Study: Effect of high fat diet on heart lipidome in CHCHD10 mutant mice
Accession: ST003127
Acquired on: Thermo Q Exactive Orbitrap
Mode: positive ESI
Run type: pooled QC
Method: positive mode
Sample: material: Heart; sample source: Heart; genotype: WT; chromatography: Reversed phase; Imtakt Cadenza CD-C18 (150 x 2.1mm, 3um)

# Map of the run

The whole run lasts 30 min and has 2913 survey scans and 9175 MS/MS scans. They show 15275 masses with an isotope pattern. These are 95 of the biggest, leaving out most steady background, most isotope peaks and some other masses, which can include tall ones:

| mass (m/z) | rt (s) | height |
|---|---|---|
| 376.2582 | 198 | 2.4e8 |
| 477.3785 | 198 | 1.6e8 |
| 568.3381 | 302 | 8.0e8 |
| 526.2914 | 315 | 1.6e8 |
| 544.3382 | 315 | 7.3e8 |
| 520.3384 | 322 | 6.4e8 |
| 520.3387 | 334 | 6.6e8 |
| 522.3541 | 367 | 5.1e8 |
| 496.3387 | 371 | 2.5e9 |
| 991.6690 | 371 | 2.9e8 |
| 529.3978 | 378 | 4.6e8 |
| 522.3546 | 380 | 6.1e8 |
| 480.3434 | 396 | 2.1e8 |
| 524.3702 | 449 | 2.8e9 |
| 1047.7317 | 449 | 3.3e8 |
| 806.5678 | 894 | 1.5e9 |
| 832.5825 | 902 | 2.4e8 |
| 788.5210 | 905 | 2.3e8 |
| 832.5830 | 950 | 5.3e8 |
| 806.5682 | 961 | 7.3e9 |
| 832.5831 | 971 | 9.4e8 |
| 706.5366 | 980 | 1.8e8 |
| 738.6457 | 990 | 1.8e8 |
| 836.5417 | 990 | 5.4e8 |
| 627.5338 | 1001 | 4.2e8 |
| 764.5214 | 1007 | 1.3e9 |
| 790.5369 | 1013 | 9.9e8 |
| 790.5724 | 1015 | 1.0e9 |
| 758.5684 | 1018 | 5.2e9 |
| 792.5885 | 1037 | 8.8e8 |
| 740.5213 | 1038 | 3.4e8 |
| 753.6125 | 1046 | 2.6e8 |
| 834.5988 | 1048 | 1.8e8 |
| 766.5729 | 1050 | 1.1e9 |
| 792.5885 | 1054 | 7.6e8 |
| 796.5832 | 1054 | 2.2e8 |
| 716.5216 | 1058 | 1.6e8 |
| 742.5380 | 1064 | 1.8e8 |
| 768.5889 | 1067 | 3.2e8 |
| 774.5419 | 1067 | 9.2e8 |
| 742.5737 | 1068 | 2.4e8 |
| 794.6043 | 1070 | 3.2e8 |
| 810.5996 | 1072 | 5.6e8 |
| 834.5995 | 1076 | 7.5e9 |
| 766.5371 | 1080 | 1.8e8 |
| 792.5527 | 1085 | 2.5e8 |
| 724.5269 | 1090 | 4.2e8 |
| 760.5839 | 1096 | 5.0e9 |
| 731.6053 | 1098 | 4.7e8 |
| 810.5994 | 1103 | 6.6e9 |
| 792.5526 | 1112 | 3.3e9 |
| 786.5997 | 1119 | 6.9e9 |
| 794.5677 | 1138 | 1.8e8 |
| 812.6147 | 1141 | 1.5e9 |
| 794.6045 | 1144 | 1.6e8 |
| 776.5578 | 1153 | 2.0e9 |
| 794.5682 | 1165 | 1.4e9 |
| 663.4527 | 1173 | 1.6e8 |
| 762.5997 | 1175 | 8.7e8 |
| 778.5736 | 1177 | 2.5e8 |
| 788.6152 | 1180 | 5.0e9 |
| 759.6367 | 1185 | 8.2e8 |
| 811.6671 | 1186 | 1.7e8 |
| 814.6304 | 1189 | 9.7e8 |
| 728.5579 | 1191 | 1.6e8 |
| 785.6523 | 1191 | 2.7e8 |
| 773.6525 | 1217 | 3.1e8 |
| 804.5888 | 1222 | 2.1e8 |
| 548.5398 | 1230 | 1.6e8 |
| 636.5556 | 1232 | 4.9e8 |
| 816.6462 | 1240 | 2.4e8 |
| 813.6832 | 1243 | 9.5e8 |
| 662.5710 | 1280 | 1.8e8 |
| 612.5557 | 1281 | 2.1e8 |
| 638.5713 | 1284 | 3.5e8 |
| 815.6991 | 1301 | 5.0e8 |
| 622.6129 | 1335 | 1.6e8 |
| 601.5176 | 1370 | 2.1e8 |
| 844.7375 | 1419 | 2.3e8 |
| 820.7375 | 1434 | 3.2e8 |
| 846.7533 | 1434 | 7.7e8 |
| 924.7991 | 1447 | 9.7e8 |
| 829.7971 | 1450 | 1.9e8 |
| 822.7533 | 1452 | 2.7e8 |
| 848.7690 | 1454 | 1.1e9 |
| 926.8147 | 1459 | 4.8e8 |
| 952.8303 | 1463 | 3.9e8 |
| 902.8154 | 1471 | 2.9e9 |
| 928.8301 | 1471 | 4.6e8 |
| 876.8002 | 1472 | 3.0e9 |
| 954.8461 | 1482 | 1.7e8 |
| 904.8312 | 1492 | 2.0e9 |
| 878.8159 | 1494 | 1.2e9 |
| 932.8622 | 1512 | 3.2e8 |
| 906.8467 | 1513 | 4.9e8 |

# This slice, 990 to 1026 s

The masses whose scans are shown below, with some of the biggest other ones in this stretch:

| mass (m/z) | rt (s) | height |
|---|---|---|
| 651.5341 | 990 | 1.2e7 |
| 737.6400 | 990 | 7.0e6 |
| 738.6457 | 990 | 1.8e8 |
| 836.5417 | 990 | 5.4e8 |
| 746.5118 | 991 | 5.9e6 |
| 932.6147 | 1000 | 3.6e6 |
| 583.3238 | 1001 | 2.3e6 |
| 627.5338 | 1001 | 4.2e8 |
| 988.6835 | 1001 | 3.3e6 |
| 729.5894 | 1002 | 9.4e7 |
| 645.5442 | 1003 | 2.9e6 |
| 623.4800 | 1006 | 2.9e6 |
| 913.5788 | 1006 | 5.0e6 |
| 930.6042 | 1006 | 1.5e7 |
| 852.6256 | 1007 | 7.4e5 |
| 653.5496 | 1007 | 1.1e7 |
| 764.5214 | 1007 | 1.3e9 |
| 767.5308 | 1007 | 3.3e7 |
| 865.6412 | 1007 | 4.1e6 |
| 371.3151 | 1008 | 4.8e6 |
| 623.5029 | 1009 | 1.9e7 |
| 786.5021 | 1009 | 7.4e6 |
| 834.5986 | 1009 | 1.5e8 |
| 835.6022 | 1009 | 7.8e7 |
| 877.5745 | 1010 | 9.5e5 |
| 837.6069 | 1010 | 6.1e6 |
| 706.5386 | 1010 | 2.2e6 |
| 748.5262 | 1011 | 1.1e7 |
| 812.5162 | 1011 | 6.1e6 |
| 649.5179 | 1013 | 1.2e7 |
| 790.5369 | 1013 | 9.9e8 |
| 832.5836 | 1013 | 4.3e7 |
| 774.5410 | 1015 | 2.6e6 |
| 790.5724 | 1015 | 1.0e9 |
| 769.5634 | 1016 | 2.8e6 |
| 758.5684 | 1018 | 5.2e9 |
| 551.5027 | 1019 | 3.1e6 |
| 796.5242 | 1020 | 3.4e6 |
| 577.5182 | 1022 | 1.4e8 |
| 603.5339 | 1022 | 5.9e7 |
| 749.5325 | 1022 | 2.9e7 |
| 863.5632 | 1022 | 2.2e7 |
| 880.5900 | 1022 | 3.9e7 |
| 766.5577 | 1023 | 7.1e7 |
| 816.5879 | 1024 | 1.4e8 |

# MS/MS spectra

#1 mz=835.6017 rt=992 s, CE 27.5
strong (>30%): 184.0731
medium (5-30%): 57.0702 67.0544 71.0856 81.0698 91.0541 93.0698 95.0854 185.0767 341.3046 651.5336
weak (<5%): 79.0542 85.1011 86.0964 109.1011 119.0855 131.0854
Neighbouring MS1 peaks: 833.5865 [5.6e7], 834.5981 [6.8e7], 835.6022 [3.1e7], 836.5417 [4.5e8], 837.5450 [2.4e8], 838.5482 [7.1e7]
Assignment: Likely the lipid PC 40:6 (C48H84NO8P, [M+H]+). The selected precursor is its M+1 isotope peak.

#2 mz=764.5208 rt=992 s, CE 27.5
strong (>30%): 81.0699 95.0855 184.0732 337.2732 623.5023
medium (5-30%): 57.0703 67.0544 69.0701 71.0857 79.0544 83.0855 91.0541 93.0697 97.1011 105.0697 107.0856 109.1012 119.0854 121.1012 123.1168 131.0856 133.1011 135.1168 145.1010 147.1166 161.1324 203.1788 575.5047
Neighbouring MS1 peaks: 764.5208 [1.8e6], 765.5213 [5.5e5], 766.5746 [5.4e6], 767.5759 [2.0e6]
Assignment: Composition C43H75NO8P+; not identified further.

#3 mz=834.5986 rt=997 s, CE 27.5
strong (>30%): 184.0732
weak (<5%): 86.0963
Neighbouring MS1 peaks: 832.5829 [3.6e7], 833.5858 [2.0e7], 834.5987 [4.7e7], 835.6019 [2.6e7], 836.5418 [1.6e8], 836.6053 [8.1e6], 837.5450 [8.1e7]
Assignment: Lipid PC 40:6 (C48H84NO8P, [M+H]+); chains and positions are not fixed.

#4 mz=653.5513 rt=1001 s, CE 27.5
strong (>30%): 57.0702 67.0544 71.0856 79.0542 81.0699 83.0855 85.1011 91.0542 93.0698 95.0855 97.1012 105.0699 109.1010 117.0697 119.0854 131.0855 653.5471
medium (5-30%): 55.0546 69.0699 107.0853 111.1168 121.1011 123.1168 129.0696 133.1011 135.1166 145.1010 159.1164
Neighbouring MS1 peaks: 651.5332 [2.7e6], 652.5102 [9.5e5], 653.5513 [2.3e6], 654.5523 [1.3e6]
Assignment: Composition C43H73O4+; not identified further. Class: Glycerolipids.

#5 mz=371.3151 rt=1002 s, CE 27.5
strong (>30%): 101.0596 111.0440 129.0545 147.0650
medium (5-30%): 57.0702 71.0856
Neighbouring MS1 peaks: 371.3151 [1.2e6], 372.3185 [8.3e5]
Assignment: Neutral formula C22H42O4 ([M+H]+); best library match Di(2-ethylhexyl) adipate, SMILES CCCCC(CC)COC(=O)CCCCC(=O)OCC(CC)CCCC.

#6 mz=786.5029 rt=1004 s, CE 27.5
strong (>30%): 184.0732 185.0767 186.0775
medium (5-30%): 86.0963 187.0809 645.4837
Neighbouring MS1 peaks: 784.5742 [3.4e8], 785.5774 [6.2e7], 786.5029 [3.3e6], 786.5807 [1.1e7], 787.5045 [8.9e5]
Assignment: Composition C43H74NNaO8P+; not identified further. Class: Glycerophospholipids. Another ion of the same compound would help confirm this.

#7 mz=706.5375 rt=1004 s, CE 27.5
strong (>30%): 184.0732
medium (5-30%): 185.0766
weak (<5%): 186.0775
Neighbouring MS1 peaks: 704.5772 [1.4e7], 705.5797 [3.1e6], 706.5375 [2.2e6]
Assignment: C38H77NO8P+; most likely C38H76NO8P as [M+H]+. No structure assigned.

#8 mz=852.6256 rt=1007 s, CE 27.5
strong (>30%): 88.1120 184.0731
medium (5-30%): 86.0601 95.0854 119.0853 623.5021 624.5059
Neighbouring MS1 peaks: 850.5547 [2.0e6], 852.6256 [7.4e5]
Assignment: Low-mass fragments fit 119.0853 C9H11+, 95.0854 C7H11+, 88.1120 C5H14N+, 86.0601 C4H8NO+.

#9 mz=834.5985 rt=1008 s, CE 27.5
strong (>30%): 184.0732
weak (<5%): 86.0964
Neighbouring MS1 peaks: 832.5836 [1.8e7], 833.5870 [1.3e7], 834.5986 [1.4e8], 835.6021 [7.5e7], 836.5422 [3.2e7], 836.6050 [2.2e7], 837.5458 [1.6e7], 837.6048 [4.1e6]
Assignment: Lipid PC 40:6 (C48H84NO8P, [M+H]+); chains and positions are not fixed.

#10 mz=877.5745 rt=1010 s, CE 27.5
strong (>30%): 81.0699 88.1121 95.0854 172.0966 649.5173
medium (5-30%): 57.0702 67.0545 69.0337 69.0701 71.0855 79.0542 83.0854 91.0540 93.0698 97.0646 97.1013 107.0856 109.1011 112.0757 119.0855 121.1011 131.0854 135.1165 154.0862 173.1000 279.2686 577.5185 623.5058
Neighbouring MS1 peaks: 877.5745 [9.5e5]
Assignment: Best ion formula, uncertain: C44H77N8O10+. The call may need more than this one scan.

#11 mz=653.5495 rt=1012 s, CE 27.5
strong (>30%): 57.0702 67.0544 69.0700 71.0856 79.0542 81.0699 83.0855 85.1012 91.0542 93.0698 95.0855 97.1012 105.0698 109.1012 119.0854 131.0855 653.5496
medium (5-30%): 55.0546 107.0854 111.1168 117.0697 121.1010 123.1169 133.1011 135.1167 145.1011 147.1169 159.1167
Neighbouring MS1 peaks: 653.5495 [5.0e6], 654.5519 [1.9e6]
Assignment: Composition C43H73O4+; not identified further. Class: Glycerolipids.

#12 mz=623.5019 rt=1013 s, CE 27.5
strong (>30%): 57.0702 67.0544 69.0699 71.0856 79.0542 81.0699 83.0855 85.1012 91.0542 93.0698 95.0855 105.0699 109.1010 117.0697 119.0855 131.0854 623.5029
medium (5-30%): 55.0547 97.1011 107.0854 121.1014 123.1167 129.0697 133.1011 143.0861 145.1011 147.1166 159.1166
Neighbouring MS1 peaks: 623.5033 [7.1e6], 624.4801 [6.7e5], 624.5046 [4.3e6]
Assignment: This mass peaks at the same time as that of scan 2, which has this ion among its fragments, so it may be a piece formed before the scan. Without that clue: Composition C41H67O4+; not identified further. Class: Glycerolipids.

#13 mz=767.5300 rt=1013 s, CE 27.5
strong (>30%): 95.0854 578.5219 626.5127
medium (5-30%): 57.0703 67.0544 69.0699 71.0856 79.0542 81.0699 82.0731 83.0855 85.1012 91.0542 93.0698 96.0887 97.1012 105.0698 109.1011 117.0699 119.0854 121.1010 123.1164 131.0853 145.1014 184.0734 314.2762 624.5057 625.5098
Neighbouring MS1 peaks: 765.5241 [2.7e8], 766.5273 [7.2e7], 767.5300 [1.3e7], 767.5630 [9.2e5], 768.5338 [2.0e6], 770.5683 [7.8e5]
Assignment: Precursor loses C2H8NO4P to 626.5127. Low-mass fragments fit 95.0854 C7H11+, 81.0699 C6H9+, 71.0856 C5H11+, 67.0544 C5H7+, 57.0703 C4H9+.

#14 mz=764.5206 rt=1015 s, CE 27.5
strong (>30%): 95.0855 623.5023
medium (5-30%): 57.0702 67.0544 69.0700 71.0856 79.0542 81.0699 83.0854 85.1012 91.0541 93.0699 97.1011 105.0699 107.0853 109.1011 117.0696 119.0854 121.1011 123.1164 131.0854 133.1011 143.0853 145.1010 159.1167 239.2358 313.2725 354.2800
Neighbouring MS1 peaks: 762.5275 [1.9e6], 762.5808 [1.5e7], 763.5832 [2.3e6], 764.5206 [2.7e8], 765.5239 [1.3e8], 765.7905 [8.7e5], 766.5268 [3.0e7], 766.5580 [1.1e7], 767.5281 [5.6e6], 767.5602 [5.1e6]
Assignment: Level 3: PE 38:6 | C43H74NO8P | [M+H]+.

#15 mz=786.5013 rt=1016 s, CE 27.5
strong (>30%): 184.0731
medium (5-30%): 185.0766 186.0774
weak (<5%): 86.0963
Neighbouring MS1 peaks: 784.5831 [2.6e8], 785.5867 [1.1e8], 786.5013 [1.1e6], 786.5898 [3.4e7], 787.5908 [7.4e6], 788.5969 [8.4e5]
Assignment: Comes out with scan 14, and together they fit one molecule, C43H74NO8P, as [M+H]+ there and [M+Na]+ here. That would make the ion C43H74NNaO8P+.

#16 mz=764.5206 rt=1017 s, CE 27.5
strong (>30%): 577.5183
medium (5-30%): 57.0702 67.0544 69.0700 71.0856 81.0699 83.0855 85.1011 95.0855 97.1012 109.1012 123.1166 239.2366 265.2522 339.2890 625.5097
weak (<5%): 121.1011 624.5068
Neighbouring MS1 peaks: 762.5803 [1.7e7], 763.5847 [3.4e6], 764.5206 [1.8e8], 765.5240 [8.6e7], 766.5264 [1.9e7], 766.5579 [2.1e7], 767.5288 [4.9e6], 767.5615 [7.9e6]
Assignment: Best ion formula, uncertain: C43H75NO8P+.

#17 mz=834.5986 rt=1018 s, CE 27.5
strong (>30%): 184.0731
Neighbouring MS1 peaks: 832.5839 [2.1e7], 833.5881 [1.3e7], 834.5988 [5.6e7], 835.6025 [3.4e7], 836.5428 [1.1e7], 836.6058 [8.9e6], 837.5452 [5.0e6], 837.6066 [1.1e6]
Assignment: Lipid PC 40:6 (C48H84NO8P, [M+H]+); chains and positions are not fixed.

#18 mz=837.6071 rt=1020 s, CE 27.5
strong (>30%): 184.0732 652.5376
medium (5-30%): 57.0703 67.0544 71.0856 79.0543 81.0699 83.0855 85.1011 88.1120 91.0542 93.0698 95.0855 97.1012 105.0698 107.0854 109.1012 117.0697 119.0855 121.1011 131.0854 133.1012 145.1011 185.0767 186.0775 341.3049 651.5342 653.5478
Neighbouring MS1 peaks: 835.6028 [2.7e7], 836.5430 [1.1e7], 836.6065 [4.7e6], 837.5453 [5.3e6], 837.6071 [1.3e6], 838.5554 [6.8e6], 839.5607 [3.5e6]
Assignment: Best ion formula, uncertain: C47H86N2O8P+. Another ion of the same compound would help confirm this. The spectrum may be mixed.

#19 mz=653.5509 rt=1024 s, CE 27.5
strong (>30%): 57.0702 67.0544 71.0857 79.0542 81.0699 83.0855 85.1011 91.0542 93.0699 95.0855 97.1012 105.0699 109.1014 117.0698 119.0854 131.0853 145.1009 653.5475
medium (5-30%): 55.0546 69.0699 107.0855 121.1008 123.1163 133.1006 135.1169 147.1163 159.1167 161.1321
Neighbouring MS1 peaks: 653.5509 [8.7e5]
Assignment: Composition C43H73O4+; not identified further. Class: Glycerolipids.

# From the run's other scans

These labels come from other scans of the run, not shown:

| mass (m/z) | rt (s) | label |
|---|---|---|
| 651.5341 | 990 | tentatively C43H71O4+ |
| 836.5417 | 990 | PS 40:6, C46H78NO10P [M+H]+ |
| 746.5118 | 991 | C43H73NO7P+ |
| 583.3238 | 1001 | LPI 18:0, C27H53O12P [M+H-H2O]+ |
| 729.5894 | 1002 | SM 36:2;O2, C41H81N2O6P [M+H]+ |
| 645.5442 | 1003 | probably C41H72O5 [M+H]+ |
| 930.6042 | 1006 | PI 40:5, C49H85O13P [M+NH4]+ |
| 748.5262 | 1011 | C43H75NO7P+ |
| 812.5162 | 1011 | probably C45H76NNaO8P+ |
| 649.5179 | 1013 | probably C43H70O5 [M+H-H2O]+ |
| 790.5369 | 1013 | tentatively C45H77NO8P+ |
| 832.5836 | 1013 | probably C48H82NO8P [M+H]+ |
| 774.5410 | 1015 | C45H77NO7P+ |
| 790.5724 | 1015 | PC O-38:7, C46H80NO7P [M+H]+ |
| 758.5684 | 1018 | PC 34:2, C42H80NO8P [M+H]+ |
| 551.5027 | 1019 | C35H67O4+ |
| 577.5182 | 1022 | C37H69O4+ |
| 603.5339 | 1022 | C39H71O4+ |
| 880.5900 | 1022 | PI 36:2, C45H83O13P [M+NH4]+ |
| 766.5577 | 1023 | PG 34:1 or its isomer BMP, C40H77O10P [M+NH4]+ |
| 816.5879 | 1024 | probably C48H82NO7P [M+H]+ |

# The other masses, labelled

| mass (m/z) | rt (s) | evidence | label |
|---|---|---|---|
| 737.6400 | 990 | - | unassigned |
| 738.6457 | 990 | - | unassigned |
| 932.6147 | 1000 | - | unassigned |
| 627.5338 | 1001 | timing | probably [M+H-H2O]+ of the molecule that gives 645.5442 (C41H72O5) |
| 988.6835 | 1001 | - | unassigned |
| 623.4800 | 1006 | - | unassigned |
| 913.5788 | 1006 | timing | probably [M+H]+ of the molecule that gives 930.6042 (PI 40:5) |
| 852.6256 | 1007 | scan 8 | unassigned |
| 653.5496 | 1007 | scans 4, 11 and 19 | C43H73O4+ |
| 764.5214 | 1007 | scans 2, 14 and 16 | PE 38:6, C43H74NO8P [M+H]+ |
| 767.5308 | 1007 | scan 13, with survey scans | probably an isotope peak of 764.5214 |
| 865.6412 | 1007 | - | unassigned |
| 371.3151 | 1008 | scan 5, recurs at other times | putatively Di(2-ethylhexyl) adipate, C22H42O4 [M+H]+, usually a lab contaminant (perhaps background, or a peak's tail) |
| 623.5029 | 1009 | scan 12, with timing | C41H67O4+, probably an in-source fragment of the molecule that gives 764.5214 (PE 38:6) |
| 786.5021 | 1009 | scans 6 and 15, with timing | probably [M+Na]+ of the molecule that gives 764.5214 (PE 38:6) |
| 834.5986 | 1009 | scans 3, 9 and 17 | PC 40:6, C48H84NO8P [M+H]+ |
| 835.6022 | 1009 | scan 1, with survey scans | probably an isotope peak of 834.5986 |
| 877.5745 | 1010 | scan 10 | tentatively C44H77N8O10+ |
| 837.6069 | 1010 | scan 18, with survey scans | probably an isotope peak of 834.5986, and not the ion that its scan alone suggests |
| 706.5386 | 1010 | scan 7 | probably C38H76NO8P [M+H]+ |
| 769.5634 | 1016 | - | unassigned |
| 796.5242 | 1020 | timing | probably [M+K]+ of the molecule that gives 758.5684 (PC 34:2) |
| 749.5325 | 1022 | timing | probably [M+H]+ of the molecule that gives 766.5577 (PG 34:1 or its isomer BMP) |
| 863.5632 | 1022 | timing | probably [M+H]+ of the molecule that gives 880.5900 (PI 36:2) |

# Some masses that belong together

- At 1003 s, 2 masses probably come from one molecule, C41H72O5: 645.5442 [M+H]+ and 627.5338 [M+H-H2O]+.
- At 1006 s, 2 masses probably come from one molecule, PI 40:5 (C49H85O13P): 930.6042 [M+NH4]+ and 913.5788 [M+H]+.
- At 1007 s, 3 masses probably come from one molecule, PE 38:6 (C43H74NO8P): 764.5214 [M+H]+, 786.5021 [M+Na]+ and 623.5029 fragment.
- At 1018 s, 2 masses probably come from one molecule, PC 34:2 (C42H80NO8P): 758.5684 [M+H]+ and 796.5242 [M+K]+.
- At 1022 s, 2 masses probably come from one molecule, PI 36:2 (C45H83O13P): 880.5900 [M+NH4]+ and 863.5632 [M+H]+.
- At 1023 s, 2 masses probably come from one molecule, PG 34:1 or its isomer BMP (C40H77O10P): 766.5577 [M+NH4]+ and 749.5325 [M+H]+.